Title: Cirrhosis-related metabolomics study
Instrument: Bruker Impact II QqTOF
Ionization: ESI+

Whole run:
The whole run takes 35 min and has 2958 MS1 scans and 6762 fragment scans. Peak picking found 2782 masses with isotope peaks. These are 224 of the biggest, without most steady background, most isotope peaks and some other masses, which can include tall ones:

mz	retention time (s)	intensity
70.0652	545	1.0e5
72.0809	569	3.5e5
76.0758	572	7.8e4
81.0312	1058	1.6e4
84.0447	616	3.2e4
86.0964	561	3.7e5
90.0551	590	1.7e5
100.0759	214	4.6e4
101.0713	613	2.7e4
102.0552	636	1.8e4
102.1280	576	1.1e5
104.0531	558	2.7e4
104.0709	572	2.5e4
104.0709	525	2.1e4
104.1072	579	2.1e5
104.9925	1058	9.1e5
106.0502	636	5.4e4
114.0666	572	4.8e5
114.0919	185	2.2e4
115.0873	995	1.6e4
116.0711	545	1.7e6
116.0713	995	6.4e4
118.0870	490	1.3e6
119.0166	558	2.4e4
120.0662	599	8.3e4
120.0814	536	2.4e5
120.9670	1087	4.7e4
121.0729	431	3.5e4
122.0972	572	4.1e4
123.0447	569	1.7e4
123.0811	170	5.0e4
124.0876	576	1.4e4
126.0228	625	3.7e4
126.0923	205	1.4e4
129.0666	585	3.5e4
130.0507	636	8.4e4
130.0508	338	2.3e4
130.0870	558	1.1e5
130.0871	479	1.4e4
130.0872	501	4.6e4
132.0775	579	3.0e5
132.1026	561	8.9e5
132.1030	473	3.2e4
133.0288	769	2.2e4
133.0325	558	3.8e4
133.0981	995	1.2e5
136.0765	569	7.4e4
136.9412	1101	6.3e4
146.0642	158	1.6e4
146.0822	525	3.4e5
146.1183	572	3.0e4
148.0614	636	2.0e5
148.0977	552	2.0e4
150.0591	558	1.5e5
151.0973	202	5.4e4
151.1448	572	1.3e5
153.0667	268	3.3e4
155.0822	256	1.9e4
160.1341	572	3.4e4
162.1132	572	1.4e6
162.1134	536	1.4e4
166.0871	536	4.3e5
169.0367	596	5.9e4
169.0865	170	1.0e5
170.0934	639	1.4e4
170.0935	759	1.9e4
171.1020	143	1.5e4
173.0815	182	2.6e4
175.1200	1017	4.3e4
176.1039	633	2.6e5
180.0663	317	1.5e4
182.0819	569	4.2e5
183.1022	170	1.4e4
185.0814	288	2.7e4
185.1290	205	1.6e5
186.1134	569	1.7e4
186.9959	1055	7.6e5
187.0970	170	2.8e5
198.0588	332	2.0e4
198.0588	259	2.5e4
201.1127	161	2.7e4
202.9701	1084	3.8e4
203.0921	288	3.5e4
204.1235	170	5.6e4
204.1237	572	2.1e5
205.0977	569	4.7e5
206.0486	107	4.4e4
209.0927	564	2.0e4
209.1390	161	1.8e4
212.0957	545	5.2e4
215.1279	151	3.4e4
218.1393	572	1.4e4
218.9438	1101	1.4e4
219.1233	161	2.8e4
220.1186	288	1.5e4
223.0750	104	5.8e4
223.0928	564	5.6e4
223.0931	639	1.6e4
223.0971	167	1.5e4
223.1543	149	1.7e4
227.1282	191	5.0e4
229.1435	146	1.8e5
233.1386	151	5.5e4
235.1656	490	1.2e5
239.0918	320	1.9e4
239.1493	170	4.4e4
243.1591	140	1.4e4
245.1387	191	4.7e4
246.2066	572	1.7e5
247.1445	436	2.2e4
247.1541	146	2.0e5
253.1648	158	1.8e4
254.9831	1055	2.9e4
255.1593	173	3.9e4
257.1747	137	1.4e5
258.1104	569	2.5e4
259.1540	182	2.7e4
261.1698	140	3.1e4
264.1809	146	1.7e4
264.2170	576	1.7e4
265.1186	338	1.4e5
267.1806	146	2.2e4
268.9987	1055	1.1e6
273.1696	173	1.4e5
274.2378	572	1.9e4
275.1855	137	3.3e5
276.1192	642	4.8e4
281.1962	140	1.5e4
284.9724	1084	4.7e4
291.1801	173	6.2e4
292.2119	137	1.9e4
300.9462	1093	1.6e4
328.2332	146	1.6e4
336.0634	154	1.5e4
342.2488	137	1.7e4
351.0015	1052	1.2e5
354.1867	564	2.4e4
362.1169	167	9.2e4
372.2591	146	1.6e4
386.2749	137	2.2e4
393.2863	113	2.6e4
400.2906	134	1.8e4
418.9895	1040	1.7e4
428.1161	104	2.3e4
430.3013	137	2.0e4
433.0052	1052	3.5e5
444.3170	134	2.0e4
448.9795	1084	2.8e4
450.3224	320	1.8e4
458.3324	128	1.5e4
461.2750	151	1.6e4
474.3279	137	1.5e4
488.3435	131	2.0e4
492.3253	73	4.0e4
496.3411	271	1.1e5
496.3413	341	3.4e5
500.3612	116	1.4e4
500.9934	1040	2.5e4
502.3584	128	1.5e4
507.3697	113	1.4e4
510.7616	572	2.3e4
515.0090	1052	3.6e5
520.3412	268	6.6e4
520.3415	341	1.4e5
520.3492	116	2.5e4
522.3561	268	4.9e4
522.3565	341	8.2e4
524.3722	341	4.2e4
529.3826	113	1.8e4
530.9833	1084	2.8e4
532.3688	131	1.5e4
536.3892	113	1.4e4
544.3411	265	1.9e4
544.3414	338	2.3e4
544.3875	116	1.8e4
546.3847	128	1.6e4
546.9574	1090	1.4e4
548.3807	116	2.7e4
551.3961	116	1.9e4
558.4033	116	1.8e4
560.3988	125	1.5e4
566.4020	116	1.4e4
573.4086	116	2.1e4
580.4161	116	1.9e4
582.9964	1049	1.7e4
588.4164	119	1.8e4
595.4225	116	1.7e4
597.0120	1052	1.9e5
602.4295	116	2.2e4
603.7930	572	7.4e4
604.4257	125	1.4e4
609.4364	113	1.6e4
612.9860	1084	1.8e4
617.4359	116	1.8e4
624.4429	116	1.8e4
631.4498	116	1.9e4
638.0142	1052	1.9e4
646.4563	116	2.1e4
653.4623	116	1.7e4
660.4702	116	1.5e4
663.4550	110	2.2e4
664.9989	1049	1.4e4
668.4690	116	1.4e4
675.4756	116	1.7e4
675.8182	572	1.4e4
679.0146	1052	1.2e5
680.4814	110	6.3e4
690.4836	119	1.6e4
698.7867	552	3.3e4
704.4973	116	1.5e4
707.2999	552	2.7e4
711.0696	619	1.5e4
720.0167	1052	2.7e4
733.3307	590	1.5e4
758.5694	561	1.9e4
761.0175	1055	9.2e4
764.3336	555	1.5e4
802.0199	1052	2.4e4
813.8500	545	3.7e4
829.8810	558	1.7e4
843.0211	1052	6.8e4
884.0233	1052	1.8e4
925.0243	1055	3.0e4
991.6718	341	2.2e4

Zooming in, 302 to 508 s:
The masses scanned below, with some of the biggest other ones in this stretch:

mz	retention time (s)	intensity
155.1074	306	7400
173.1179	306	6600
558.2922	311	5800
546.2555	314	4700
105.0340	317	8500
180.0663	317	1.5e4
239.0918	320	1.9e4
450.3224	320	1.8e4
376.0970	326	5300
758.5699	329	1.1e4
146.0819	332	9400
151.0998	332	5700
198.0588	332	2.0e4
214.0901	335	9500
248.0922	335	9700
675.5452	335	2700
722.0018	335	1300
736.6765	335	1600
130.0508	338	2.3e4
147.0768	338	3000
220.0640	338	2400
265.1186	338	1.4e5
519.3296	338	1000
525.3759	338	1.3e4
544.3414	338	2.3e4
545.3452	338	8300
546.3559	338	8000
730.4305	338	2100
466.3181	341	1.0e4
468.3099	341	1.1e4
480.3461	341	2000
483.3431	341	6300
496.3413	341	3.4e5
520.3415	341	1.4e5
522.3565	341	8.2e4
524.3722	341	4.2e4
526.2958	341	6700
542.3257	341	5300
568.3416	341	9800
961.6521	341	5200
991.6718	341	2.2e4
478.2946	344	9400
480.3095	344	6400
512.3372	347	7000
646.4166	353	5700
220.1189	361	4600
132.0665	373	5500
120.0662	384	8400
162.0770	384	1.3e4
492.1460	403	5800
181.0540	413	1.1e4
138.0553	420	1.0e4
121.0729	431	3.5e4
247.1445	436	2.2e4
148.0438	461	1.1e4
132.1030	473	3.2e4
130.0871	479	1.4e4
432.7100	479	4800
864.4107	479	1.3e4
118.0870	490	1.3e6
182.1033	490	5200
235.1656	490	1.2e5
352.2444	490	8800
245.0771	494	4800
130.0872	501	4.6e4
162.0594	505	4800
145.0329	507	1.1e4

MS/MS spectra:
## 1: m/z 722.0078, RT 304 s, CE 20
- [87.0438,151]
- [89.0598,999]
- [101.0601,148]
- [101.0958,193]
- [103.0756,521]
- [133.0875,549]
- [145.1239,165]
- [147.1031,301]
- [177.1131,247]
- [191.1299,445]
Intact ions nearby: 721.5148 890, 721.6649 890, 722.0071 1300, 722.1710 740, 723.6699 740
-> Fragments with one fitting formula: 89.0598 C4H9O2+, 87.0438 C4H7O2+. The spectrum may be mixed.

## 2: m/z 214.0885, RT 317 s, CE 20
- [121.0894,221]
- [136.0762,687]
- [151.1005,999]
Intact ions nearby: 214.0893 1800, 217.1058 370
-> Ion C10H16NO2S+, likely [M+H]+ of C10H15NO2S; structure open. Confidence 0.97.
Chance of each structure for C10H15NO2S [M+H]+: 4-methoxy-3,5-dimethyl-2-(methylsulfinylmethyl)pyridine, COc1c(C)cnc(CS(C)=O)c1C (45%) | not listed (55%)
Peak assignments: 136.0762 = C8H10NO+ loss of C2H6OS

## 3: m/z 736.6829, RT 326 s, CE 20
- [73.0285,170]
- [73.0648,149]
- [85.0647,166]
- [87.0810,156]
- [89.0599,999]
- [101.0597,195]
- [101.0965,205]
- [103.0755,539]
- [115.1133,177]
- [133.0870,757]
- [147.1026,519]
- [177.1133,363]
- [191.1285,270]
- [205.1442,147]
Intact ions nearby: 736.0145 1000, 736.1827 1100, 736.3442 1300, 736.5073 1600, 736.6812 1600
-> Fragments with one fitting formula: 89.0599 C4H9O2+, 73.0285 C3H5O2+. The spectrum may be mixed.

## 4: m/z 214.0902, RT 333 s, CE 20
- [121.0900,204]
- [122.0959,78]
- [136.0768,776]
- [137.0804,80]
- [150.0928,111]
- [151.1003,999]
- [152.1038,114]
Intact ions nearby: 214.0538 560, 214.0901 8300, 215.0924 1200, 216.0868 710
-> Ion C10H16NO2S+, likely [M+H]+ of C10H15NO2S; structure open. Confidence 0.97.
Chance of each structure for C10H15NO2S [M+H]+: 4-methoxy-3,5-dimethyl-2-(methylsulfinylmethyl)pyridine, COc1c(C)cnc(CS(C)=O)c1C (45%) | not listed (55%)
Peak assignments: 136.0768 = C8H10NO+ loss of C2H6OS | 150.0928 = C9H12NO+ loss of CH4OS

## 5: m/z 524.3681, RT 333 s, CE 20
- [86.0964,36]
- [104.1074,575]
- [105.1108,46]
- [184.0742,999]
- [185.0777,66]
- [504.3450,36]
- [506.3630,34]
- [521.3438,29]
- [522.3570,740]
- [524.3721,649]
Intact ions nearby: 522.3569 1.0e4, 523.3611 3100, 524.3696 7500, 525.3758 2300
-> Tentative: LPC 18:0 (C26H54NO7P, [M+H]+).
Peak assignments: 86.0964 = C5H12N+ | 104.1074 = C5H14NO+ | 184.0742 = C5H15NO4P+ | 506.3630 = C26H53NO6P+ loss of H2O | 524.3721 = C26H55NO7P+ (precursor)

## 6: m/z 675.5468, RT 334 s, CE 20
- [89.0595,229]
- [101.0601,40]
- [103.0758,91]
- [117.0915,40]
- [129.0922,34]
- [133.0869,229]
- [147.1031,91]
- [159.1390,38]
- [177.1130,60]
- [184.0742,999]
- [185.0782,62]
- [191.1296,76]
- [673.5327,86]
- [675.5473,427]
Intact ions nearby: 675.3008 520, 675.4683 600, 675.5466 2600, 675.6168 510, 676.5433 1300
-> Likely the lipid SM 32:1;O2 (C37H75N2O6P, [M+H]+). Confidence 0.78. The spectrum may be mixed.
Peak assignments: 103.0758 = C5H11O2+ | 147.1031 = C7H15O3+ | 184.0742 = C5H15NO4P+ | 675.5473 = C37H76N2O6P+ (precursor)

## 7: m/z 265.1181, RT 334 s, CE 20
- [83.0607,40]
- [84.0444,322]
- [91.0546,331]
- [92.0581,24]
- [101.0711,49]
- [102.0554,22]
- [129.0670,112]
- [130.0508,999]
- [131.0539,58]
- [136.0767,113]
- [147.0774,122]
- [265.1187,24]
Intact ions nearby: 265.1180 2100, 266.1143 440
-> C13H16N2O4, seen as [M+H]+. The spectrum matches Phenylacetylglutamine, NC(=O)CCC(NC(=O)Cc1ccccc1)C(=O)O (MSI level 2).
Peak assignments: 83.0607 = C4H7N2+ | 84.0444 = C4H6NO+ | 91.0546 = C7H7+ benzyl/tropylium | 101.0711 = C4H9N2O+ | 102.0554 = C4H8NO2+ | 129.0670 = C5H9N2O2+ | 130.0508 = C5H8NO3+ from *C(CCC(N)=O)C(=O)O | 136.0767 = C8H10NO+ from *NC(=O)Cc1ccccc1 | 147.0774 = C5H11N2O3+ from *NC(CCC(N)=O)C(=O)O | 265.1187 = C13H17N2O4+ (precursor)

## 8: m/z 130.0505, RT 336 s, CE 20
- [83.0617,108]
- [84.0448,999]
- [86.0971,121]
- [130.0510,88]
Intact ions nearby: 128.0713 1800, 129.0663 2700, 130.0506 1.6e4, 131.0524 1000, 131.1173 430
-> Elutes with scan 7, whose fragments include this mass, so it may be a piece formed before the scan. From this scan alone: The ion is C5H8NO3+. Possibly formed in the source. Confidence 0.96.
Peak assignments: 84.0448 = C4H6NO+ loss of CH2O2 | 130.0510 = C5H8NO3+ (precursor)

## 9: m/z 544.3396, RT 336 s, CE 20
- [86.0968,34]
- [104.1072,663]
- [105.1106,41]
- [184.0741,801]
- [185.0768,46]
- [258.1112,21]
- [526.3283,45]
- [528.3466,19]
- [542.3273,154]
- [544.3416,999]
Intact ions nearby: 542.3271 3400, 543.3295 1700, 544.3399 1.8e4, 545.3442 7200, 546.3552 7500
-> Likely the lipid LPC 20:4 (C28H50NO7P, [M+H]+). Confidence 0.87.
Peak assignments: 86.0968 = C5H12N+ | 104.1072 = C5H14NO+ | 184.0741 = C5H15NO4P+ | 526.3283 = C28H49NO6P+ loss of H2O | 544.3416 = C28H51NO7P+ (precursor)

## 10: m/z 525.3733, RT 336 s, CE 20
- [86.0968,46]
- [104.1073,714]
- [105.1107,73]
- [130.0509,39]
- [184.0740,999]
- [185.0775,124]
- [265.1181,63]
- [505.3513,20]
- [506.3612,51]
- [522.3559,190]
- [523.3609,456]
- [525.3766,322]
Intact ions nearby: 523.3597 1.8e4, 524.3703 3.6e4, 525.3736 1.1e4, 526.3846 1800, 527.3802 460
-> The ion is C26H55NO7P+. Confidence 0.94. Likely class: Glycerophospholipids. The selected precursor is its M+1 isotope peak.

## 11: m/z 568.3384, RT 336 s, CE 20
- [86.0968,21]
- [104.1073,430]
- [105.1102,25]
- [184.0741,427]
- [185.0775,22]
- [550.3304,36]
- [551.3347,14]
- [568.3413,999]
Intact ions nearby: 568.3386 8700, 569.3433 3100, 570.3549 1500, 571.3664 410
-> LPC 22:6, C30H50NO7P, [M+H]+; lysophosphatidylcholine by its class-specific fragments.
Peak assignments: 86.0968 = C5H12N+ | 104.1073 = C5H14NO+ | 184.0741 = C5H15NO4P+ | 550.3304 = C30H49NO6P+ loss of H2O | 568.3413 = C30H51NO7P+ (precursor)

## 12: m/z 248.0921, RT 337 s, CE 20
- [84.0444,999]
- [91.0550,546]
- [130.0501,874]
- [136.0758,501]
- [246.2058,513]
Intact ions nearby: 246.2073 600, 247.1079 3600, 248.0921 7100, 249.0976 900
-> Tentatively N-Phenylacetylglutamic acid, O=C(O)CCC(NC(=O)Cc1ccccc1)C(=O)O or a related isomer (C13H15NO5, [M+H-H2O]+). Confidence 0.60.
Chance of each structure for C13H15NO5 [M+H-H2O]+: N-Phenylacetylglutamic acid, O=C(O)CCC(NC(=O)Cc1ccccc1)C(=O)O (43%) | not listed (57%)
Peak assignments: 84.0444 = C4H6NO+ | 91.0550 = C7H7+ | 130.0501 = C5H8NO3+ | 136.0758 = C8H10NO+

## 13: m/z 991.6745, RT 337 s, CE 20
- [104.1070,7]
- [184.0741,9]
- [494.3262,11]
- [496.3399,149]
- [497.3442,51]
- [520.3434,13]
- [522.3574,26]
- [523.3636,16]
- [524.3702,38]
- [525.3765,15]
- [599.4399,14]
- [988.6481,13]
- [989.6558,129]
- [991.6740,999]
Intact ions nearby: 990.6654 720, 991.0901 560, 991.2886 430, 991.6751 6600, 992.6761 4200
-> Tentative composition C48H101N2O14P2+.

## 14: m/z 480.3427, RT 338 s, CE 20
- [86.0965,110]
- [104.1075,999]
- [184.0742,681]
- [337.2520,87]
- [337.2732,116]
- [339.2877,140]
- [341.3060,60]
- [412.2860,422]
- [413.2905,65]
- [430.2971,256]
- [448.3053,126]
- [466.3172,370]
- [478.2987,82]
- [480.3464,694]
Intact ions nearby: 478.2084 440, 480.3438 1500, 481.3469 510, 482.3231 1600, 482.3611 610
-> Ion C24H51NO6P+, likely [M+H]+ of C24H50NO6P; structure open. This scan alone may not settle the call. Confidence 0.87.
Peak assignments: 86.0965 = C5H12N+ | 104.1075 = C5H14NO+ | 184.0742 = C5H15NO4P+ | 337.2520 = C17H38O4P+ | 337.2732 = C21H37O3+ | 339.2877 = C21H39O3+ | 341.3060 = C21H41O3+ | 412.2860 = C19H43NO6P+ loss of C5H8 | 480.3464 = C24H51NO6P+ (precursor)

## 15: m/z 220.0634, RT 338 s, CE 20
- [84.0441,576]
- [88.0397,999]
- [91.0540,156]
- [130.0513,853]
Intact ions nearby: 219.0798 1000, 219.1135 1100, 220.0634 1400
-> Ion C8H14NO4S+, likely [M+H]+ of C8H13NO4S; structure open. Confidence 0.96. Likely class: Carboxylic acids and derivatives.
Chance of each structure for C8H13NO4S [M+H]+: N-acetylalliin, C=CCS(=O)CC(NC(C)=O)C(=O)O (13%) | not listed (87%)
Peak assignments: 84.0441 = C4H6NO+ | 88.0397 = C3H6NO2+ | 91.0540 = C7H7+ | 130.0513 = C5H8NO3+ loss of C3H6OS

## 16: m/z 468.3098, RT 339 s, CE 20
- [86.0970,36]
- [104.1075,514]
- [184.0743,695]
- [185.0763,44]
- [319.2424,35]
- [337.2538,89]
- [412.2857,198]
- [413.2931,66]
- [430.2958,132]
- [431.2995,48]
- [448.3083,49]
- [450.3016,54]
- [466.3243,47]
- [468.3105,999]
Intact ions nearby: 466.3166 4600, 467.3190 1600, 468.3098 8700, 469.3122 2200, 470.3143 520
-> Level 3: LPC 14:0 | C22H46NO7P | [M+H]+.
Peak assignments: 86.0970 = C5H12N+ | 104.1075 = C5H14NO+ | 184.0743 = C5H15NO4P+ | 319.2424 = C17H36O3P+ | 337.2538 = C17H38O4P+ | 412.2857 = C19H43NO6P+ loss of C3H4O | 430.2958 = C19H45NO7P+ loss of C3H2 | 450.3016 = C22H45NO6P+ loss of H2O | 468.3105 = C22H47NO7P+ (precursor)

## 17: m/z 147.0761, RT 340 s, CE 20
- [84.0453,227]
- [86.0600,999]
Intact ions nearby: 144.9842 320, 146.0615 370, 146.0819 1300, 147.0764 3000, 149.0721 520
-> Comes out with scan 7, which has this ion among its fragments, so it may be a piece formed before the scan. From this scan alone: Ion C5H11N2O3+, likely [M+H]+ of C5H10N2O3; structure open. Confidence 0.81.
Chance of each structure for C5H10N2O3 [M+H]+: beta-Ureidoisobutyric acid, CC(CNC(N)=O)C(=O)O (5%) | 4-Ureido-butyric acid, NC(=O)NCCCC(=O)O (5%) | not listed (90%)
Peak assignments: 84.0453 = C4H6NO+ loss of CH5NO2 | 86.0600 = C4H8NO+ loss of CH3NO2

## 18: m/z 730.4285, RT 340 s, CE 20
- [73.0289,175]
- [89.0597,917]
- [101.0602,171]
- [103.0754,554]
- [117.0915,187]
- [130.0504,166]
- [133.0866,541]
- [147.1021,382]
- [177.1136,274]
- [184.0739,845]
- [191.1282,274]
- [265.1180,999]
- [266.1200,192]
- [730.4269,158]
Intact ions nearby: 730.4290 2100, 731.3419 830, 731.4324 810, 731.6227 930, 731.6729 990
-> Fragments with one fitting formula: 89.0597 C4H9O2+, 73.0289 C3H5O2+. The spectrum may be mixed.

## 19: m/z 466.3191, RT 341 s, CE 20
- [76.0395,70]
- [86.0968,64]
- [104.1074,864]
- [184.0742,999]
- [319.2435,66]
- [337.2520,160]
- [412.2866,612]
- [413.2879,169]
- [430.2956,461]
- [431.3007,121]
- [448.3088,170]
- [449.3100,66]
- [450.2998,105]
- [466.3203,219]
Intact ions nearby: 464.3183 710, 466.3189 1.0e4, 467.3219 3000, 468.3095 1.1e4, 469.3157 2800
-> Losses from the precursor: H2O to 448.3088, 2 H2O to 430.2956, 3 H2O to 412.2866. Formula candidates: C26H44NO6+, score 0.84; C24H45NNaO6+, score 0.14. If C26H44NO6+: fragments: 448.3088 C26H42NO5+, 430.2956 C26H40NO4+, 412.2866 C26H38NO3+, 337.2520 C24H33O+, 319.2435 C24H31+, 104.1074 C5H14NO+, 86.0968 C5H12N+, 76.0395 C2H6NO2+. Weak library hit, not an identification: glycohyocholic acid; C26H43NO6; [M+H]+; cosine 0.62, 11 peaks.

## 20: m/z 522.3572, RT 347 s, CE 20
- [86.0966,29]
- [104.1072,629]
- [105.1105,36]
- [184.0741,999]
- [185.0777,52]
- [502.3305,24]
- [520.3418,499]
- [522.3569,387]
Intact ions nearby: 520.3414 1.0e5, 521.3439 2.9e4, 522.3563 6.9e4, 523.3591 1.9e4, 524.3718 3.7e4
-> [M+H]+ of LPC 18:1, C26H52NO7P (rule-based lipid annotation).
Peak assignments: 104.1072 = C5H14NO+ | 184.0741 = C5H15NO4P+ | 522.3569 = C26H53NO7P+ (precursor)

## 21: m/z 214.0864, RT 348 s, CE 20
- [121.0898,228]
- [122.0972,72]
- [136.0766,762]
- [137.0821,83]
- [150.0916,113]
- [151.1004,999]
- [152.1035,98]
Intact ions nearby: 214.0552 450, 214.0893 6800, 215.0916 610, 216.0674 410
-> Formula candidates: C10H13FNO3+, score 0.10.

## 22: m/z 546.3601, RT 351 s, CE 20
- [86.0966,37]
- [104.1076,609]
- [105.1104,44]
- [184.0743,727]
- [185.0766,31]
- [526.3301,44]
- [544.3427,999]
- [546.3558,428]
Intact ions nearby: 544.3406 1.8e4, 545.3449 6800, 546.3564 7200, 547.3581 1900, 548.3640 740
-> This mass peaks at the same time as that of scan 5, and the two masses fit one molecule, C26H54NO7P, as [M+H]+ there and [M+Na]+ here. Going by this scan only: The ion is C28H53NO7P+. Confidence 1.00.
Peak assignments: 104.1076 = C5H14NO+ | 184.0743 = C5H15NO4P+ | 546.3558 = C28H53NO7P+ (precursor)

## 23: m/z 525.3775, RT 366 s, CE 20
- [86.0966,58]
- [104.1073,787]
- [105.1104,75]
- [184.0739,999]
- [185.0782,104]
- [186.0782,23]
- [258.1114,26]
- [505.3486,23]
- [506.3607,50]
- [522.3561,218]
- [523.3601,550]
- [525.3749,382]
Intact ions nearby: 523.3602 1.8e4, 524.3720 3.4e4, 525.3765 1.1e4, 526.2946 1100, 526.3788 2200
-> The ion is C26H55NO7P+. The selected precursor is its M+1 isotope peak. Confidence 0.98.

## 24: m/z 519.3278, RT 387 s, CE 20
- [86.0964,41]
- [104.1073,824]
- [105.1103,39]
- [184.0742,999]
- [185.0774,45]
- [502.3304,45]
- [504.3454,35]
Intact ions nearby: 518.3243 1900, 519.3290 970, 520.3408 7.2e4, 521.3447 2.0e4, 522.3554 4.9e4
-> Likely the lipid LPC 18:3 (C26H48NO7P, [M+H]+). The selected precursor is its M+1 isotope peak. Confidence 0.74.

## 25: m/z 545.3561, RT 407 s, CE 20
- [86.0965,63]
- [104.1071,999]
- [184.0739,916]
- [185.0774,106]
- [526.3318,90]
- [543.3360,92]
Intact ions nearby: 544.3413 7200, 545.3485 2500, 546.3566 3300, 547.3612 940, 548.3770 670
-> Fragments with one fitting formula: 104.1071 C5H14NO+, 86.0965 C5H12N+.

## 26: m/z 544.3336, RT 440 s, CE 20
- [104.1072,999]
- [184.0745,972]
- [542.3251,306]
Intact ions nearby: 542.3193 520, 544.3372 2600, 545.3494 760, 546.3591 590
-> This mass peaks at the same time as that of scan 20, and together they fit one molecule, C26H52NO7P, as [M+H]+ there and [M+Na]+ here. So this ion is probably C26H52NNaO7P+.
Peak assignments: 104.1072 = C5H14NO+

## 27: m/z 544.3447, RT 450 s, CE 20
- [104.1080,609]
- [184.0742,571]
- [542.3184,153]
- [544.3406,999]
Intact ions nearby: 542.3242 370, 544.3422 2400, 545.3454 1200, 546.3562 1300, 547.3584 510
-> This mass peaks at the same time as that of scan 20, and together they fit one molecule, C26H52NO7P, as [M+H]+ there and [M+Na]+ here. From this scan alone: Tentatively the lipid LPC 20:4 (C28H50NO7P, [M+H]+). Confidence 0.61.
Peak assignments: 104.1080 = C5H14NO+ | 184.0742 = C5H15NO4P+ | 544.3406 = C28H51NO7P+ (precursor)

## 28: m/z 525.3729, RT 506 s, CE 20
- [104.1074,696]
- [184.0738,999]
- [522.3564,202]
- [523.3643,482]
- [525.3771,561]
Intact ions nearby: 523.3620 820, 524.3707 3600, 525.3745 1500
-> Tentative composition C26H55NO7P+. The selected precursor is its M+1 isotope peak. Confidence 0.90.

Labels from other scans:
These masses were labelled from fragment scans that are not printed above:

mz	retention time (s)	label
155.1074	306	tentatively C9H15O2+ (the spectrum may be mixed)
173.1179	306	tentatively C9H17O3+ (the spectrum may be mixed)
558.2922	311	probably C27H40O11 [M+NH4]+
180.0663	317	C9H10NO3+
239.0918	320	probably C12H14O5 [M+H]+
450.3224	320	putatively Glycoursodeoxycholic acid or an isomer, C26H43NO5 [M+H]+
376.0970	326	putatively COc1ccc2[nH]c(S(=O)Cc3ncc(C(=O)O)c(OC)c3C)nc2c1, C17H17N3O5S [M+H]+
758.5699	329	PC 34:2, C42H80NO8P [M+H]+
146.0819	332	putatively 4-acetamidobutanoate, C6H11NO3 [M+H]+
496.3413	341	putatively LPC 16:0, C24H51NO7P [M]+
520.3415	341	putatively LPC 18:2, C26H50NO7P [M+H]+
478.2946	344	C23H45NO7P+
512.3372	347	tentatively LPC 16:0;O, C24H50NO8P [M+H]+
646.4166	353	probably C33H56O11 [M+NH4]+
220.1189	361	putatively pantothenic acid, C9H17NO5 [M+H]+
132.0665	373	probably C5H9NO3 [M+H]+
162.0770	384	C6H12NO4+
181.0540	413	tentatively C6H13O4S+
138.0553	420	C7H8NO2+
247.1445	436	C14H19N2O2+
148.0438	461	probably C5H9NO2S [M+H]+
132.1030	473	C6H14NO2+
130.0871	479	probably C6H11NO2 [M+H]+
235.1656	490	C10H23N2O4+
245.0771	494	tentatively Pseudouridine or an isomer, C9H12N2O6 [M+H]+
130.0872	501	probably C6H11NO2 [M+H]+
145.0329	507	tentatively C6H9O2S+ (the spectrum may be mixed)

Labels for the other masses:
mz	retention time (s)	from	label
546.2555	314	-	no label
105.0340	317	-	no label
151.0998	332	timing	probably an in-source fragment of the molecule that gives 214.0901 (C10H15NO2S)
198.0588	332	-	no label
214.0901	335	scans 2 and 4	probably C10H15NO2S [M+H]+
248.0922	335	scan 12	tentatively N-Phenylacetylglutamic acid or an isomer, C13H15NO5 [M+H-H2O]+
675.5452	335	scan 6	likely SM 32:1;O2, C37H75N2O6P [M+H]+ (the spectrum may be mixed)
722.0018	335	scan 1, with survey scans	probably an isotope peak of 721.6660
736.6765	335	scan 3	no label
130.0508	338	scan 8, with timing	C5H8NO3+, probably an in-source fragment of the molecule that gives 265.1186 (putatively Phenylacetylglutamine)
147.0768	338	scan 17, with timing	C5H11N2O3+, probably an in-source fragment of the molecule that gives 265.1186 (putatively Phenylacetylglutamine)
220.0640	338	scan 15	probably C8H13NO4S [M+H]+
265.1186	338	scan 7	putatively Phenylacetylglutamine, C13H16N2O4 [M+H]+
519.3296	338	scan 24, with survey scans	probably an isotope peak of 518.3250
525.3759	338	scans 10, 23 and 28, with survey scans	probably an isotope peak of 524.3722
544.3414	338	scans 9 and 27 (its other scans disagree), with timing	likely LPC 20:4, C28H50NO7P [M+H]+, though it may just be [M+Na]+ of the molecule that gives 522.3565 (LPC 18:1)
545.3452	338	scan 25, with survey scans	probably an isotope peak of 544.3414
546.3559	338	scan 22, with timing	C28H53NO7P+, though it may just be [M+Na]+ of the molecule that gives 524.3722 (tentatively LPC 18:0 or an isomer)
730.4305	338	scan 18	no label
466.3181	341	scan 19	no label
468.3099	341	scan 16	LPC 14:0, C22H46NO7P [M+H]+
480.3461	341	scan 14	probably C24H50NO6P [M+H]+
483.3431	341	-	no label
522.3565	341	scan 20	LPC 18:1, C26H52NO7P [M+H]+
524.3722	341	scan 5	tentatively LPC 18:0 or an isomer, C26H54NO7P [M+H]+
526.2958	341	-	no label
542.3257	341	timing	probably [M+Na]+ of the molecule that gives 520.3415 (putatively LPC 18:2)
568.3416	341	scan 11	LPC 22:6, C30H50NO7P [M+H]+
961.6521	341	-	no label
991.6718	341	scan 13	tentatively C48H101N2O14P2+
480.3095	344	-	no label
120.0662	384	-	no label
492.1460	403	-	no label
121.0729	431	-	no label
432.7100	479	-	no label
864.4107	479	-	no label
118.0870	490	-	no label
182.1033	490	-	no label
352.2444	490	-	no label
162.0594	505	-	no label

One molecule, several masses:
- At 335 s, 2 masses probably come from one molecule, C10H15NO2S: 214.0901 [M+H]+ and 151.0998 fragment.
- At 338 s, 3 masses probably come from one molecule, putatively Phenylacetylglutamine (C13H16N2O4): 265.1186 [M+H]+, 130.0508 fragment and 147.0768 fragment.
- At 341 s, 2 masses probably come from one molecule, putatively LPC 18:2 (C26H50NO7P): 520.3415 [M+H]+ and 542.3257 [M+Na]+.